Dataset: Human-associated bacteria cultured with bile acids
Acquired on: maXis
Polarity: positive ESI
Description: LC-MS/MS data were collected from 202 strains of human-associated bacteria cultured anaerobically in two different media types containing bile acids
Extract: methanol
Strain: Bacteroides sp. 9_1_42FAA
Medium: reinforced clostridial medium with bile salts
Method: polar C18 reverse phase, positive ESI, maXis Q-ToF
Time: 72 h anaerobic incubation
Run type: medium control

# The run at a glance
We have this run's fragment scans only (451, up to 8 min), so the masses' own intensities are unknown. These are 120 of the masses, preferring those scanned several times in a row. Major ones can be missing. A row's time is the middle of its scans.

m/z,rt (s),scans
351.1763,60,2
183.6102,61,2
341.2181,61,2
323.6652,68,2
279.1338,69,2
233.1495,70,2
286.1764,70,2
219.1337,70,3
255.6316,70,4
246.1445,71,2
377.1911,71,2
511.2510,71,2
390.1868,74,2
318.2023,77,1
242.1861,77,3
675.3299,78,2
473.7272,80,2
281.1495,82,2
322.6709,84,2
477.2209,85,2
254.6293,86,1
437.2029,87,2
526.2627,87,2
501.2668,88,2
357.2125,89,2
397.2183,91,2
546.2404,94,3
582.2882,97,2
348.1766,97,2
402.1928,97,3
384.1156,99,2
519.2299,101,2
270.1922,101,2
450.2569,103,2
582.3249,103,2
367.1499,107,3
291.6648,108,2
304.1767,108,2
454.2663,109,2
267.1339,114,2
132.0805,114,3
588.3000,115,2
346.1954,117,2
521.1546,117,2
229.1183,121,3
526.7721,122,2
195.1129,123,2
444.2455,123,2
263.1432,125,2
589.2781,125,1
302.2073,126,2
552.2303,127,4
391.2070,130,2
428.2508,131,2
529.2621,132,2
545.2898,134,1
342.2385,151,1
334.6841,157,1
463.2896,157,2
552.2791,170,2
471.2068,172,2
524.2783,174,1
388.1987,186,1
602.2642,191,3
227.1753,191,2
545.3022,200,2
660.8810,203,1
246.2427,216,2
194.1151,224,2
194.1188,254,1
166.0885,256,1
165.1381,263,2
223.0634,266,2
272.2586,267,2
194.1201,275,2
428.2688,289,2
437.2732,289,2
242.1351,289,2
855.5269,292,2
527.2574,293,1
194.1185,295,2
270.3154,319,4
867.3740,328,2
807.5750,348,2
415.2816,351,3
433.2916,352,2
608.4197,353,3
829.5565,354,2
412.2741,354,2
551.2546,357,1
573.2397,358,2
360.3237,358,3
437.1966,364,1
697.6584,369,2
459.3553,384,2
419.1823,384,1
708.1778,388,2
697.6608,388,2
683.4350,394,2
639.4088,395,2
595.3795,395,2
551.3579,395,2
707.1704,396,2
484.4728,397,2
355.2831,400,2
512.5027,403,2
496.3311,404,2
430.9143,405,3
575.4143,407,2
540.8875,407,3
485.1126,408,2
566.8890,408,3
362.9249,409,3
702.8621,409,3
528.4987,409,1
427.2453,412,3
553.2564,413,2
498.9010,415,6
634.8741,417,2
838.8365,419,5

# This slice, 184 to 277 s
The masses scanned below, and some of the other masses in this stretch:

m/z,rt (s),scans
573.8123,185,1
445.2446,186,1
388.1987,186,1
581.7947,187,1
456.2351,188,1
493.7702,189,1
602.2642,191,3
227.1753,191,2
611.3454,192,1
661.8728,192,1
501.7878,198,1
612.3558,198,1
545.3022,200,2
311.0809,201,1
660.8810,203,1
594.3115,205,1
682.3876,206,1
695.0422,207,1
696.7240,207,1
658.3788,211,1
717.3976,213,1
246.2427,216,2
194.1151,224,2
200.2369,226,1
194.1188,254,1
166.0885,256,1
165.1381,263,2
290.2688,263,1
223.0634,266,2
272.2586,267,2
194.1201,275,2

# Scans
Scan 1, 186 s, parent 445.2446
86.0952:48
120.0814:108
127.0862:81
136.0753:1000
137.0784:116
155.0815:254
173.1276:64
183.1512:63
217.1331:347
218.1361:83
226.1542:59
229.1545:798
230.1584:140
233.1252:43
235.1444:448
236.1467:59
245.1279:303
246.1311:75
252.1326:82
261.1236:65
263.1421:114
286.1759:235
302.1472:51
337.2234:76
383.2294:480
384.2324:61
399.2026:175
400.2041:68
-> Losses from the precursor: C2H6O to 399.2026. By mass alone: 120.0814 C8H10N+. Ranked ion formulas (unconfirmed): C23H33N4O5+ 0.17. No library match.

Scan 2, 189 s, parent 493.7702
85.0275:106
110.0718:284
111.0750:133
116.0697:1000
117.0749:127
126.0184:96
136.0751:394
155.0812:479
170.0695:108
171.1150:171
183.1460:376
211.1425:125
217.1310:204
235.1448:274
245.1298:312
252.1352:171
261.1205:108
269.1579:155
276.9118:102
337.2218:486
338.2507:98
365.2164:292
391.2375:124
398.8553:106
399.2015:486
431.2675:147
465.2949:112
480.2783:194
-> By mass alone: 126.0184 C5H4NO3+, 116.0697 C5H10NO2+, 85.0275 C4H5O2+. No confident formula. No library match.

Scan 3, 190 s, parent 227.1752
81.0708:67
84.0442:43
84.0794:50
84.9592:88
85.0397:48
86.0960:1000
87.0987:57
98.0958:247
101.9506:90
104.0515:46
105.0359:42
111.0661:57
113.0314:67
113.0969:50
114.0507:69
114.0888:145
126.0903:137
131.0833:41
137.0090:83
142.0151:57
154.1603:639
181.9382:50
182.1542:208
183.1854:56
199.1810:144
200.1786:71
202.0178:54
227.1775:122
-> Composition C12H23N2O2+; not identified further. Estimated probability 0.97. Class: Carboxylic acids and derivatives. This scan alone may not settle the call.
Peak formulas, by exact mass:
- 84.0442 = C4H6NO+
- 85.0397 = C3H5N2O+
- 86.0960 = C5H12N+
- 98.0958 = C6H12N+
- 126.0903 = C7H12NO+
- 182.1542 = C11H20NO+
- 183.1854 = C11H23N2+
- 199.1810 = C11H23N2O+
Structure candidates, most likely first:
- Leucylleucine, CC(C)CC(N)C(=O)NC(CC(C)C)C(=O)O as [M+H-H2O]+ 10%
- Cyclo(L-leucyl-leucyl), CC(C)CC1NC(=O)C(CC(C)C)NC1=O as [M+H]+ 6%
- Cyclo-(Leu-Ile), CCC(C)C1N=C(O)C(CC(C)C)N=C1O as [M+H]+ 5%
- none of these 79%

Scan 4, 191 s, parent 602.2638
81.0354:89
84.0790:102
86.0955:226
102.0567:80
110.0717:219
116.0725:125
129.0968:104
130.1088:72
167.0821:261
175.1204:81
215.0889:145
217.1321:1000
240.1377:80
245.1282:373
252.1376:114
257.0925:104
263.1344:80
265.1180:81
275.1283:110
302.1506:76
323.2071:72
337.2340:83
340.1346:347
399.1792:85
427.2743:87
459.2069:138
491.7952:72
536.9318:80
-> C29H40N5O7S+; most likely C29H39N5O7S as [M+H]+. No structure assigned. This scan alone may not settle the call. Estimated probability 0.89.
Peak formulas, by exact mass:
- 86.0955 = C5H12N+
- 110.0717 = C5H8N3+
- 215.0889 = C14H15S+
- 217.1321 = C13H17N2O+
- 245.1282 = C14H17N2O2+
- 257.0925 = C14H13N2O3+
- 263.1344 = C9H19N4O5+
- 265.1180 = C13H17N2O4+
- 337.2340 = C15H33N2O6+
- 340.1346 = C20H22NO2S+
- 399.1792 = C23H27O6+
Structure candidates for C29H39N5O7S [M+H]+, most likely first:
- CSCCC(NC(=O)C1CCC(=O)N1)C(=O)N1CCCC1C(=O)NC(Cc1ccccc1)C(=O)N1CCCC1C(=O)O (in silico) 18%
- none of these 82%

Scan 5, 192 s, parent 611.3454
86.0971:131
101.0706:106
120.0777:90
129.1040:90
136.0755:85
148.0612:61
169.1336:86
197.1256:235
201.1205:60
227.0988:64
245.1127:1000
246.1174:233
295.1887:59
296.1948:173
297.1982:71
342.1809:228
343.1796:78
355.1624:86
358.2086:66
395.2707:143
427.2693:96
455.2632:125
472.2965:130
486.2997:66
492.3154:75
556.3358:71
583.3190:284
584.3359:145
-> By mass alone: 169.1336 C9H17N2O+, 136.0755 C8H10NO+, 101.0706 C4H9N2O+, 86.0971 C5H12N+. No confident formula. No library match.

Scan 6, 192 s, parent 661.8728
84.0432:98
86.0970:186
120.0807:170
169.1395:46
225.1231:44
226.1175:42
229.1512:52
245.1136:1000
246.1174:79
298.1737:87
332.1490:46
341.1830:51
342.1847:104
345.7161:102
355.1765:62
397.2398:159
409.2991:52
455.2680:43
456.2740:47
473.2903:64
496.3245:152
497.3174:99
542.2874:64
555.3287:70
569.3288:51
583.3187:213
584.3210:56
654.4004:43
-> By mass alone: 120.0807 C8H10N+, 86.0970 C5H12N+. Commonly read as 120.0807 (phenylalanine immonium), 86.0970 (leucine or isoleucine immonium), though other structures fit. No confident formula. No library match.

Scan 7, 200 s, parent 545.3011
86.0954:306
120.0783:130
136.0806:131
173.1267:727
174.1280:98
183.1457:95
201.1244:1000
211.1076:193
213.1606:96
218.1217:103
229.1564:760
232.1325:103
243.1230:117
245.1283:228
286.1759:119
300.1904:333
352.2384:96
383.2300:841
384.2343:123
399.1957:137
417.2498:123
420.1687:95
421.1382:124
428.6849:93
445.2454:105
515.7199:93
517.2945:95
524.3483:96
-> By mass alone: 86.0954 C5H12N+. Commonly read as 86.0954 (leucine or isoleucine immonium), though other structures fit. No confident formula. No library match.

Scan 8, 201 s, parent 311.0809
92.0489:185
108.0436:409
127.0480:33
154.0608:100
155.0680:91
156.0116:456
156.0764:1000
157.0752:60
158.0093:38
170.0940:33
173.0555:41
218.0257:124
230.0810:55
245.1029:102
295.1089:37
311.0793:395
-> [M+H]+ of C12H14N4O4S, probably Sulfadimethoxine, COc1cc(NS(=O)(=O)c2ccc(N)cc2)nc(OC)n1. Estimated probability 0.77. Class: Benzene and substituted derivatives.
Peak formulas, by exact mass:
- 92.0489 = C6H6N+ (*c1ccc(N)cc1)
- 108.0436 = C6H6NO+
- 154.0608 = C6H8N3O2+ (*Nc1cc(OC)nc(OC)n1)
- 156.0116 = C6H6NO2S+ (*S(=O)(=O)c1ccc(N)cc1)
- 156.0764 = C6H10N3O2+ (*Nc1cc(OC)nc(OC)n1)
- 157.0752 = C10H9N2+
- 173.0555 = C6H9N2O4+
- 218.0257 = C11H8NO2S+
- 245.1029 = C12H13N4O2+
- 311.0793 = C12H15N4O4S+ precursor
Structure candidates for C12H14N4O4S [M+H]+, most likely first:
- Sulfadimethoxine, COc1cc(NS(=O)(=O)c2ccc(N)cc2)nc(OC)n1 77%
- sulphamoprine, COc1cc(OC)nc(NS(=O)(=O)c2ccc(N)cc2)n1 9%
- Sulfadoxine, COc1ncnc(NS(=O)(=O)c2ccc(N)cc2)c1OC 5%
- none of these 9%

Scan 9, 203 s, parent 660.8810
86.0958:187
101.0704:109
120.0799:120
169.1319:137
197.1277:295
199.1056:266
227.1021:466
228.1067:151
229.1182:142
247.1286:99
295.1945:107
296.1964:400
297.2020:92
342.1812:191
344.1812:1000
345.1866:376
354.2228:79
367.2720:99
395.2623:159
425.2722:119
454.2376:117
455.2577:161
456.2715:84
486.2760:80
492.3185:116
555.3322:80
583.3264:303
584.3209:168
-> By mass alone: 120.0799 C8H10N+, 101.0704 C4H9N2O+, 86.0958 C5H12N+. Commonly read as 86.0958 (leucine or isoleucine immonium), though other structures fit. No confident formula. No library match.

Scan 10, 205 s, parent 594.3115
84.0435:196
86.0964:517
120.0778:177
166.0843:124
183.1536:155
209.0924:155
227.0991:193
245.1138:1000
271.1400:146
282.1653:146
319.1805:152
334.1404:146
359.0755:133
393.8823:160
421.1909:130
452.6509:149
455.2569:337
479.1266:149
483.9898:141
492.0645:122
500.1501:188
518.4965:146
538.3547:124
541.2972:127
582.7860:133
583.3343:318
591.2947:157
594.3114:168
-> By mass alone: 86.0964 C5H12N+, 84.0435 C4H6NO+. Commonly read as 86.0964 (leucine or isoleucine immonium), 84.0435 (glutamate or glutamine fragment), though other structures fit. No confident formula. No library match.

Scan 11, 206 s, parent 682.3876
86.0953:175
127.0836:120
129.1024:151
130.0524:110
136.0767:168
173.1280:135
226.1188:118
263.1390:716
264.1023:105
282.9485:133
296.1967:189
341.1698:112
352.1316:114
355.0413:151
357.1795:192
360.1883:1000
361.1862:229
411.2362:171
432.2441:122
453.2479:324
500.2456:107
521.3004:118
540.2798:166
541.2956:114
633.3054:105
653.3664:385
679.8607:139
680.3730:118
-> By mass alone: 129.1024 C6H13N2O+, 86.0953 C5H12N+. Commonly read as 86.0953 (leucine or isoleucine immonium), though other structures fit. No confident formula. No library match.

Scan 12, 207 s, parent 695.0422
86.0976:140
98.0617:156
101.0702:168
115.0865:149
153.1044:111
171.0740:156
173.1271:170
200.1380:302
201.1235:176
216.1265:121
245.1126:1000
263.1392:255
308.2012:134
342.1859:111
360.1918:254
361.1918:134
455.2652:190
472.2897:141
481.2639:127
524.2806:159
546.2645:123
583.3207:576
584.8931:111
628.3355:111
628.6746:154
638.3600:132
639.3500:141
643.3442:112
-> By mass alone: 115.0865 C5H11N2O+, 101.0702 C4H9N2O+. No confident formula. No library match.

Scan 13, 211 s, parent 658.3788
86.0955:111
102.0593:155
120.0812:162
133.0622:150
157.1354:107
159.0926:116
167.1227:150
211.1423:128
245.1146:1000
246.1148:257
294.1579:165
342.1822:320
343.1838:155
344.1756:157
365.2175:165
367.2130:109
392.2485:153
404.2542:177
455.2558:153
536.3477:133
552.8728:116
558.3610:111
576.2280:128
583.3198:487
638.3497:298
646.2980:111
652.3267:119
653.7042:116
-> By mass alone: 120.0812 C8H10N+, 86.0955 C5H12N+. Commonly read as 120.0812 (phenylalanine immonium), though other structures fit. No confident formula. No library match.

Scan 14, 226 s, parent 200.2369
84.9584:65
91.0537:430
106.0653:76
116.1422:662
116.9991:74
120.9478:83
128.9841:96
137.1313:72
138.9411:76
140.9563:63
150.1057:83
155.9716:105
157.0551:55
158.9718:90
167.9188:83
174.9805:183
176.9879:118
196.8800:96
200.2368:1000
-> Composition C13H30N+; not identified further. This scan alone may not settle the call.

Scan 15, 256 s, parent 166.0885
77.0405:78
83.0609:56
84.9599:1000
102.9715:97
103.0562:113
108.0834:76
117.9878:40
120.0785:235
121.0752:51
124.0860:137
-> No confident formula. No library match.

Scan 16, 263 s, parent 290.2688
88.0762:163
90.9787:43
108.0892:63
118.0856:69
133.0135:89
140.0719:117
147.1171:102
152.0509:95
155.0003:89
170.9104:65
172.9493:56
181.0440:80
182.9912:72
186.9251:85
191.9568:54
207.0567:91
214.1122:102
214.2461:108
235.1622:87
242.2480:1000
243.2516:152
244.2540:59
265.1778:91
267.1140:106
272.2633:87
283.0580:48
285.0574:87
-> Best ion formula, uncertain: C16H36NO3+. Estimated probability 0.80.
Peak formulas, by exact mass:
- 88.0762 = C4H10NO+
- 118.0856 = C5H12NO2+
- 147.1171 = C11H15+
- 242.2480 = C15H32NO+

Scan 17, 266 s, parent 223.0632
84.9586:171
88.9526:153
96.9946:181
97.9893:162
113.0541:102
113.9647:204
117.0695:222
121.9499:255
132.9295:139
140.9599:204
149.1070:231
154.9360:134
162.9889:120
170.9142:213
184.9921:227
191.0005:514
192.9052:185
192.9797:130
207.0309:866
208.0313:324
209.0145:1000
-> Best ion formula, uncertain: C9H19S3+. This scan alone may not settle the call. Much of the strong signal is not assigned to this ion.

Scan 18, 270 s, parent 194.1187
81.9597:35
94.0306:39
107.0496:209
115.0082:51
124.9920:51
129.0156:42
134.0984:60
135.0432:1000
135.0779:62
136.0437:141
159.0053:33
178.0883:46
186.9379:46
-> Composition C11H16NO2+; not identified further. This scan alone may not settle the call. Estimated probability 0.90.
Peak formulas, by exact mass:
- 107.0496 = C7H7O+
- 135.0432 = C8H7O2+
Structure candidates, most likely first:
- (4-carboxyphenyl)methyl-trimethylazanium, C[N+](C)(C)Cc1ccc(C(=O)O)cc1 as [M]+ 11%
- 2-phenyl-2-(trimethylazaniumyl)acetate, C[N+](C)(C)C(C(=O)[O-])c1ccccc1 as [M+H]+ 3%
- C[N+](C)(C)CC(=O)c1ccc(O)cc1 as [M]+ (in silico) 3%
- none of these 83%

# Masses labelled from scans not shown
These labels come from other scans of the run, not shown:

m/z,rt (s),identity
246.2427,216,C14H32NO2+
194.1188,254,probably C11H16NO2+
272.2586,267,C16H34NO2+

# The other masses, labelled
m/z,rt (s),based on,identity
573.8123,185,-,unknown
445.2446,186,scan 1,unknown
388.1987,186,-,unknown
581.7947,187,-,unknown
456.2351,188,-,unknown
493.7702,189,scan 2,unknown
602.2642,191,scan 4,probably C29H39N5O7S [M+H]+
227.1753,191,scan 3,probably C12H23N2O2+
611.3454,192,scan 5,unknown
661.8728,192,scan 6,unknown
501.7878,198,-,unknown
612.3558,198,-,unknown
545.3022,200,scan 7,unknown
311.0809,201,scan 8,"likely Sulfadimethoxine, C12H14N4O4S [M+H]+, often an added standard"
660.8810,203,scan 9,unknown
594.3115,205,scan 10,unknown
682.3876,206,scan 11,unknown
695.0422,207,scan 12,unknown
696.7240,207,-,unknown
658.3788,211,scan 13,unknown
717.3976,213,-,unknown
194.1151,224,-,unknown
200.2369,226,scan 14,probably C13H30N+
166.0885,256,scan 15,unknown
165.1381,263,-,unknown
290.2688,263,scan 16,tentatively C16H36NO3+
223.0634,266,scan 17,tentatively C9H19S3+ (the spectrum may be mixed)
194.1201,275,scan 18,probably C11H16NO2+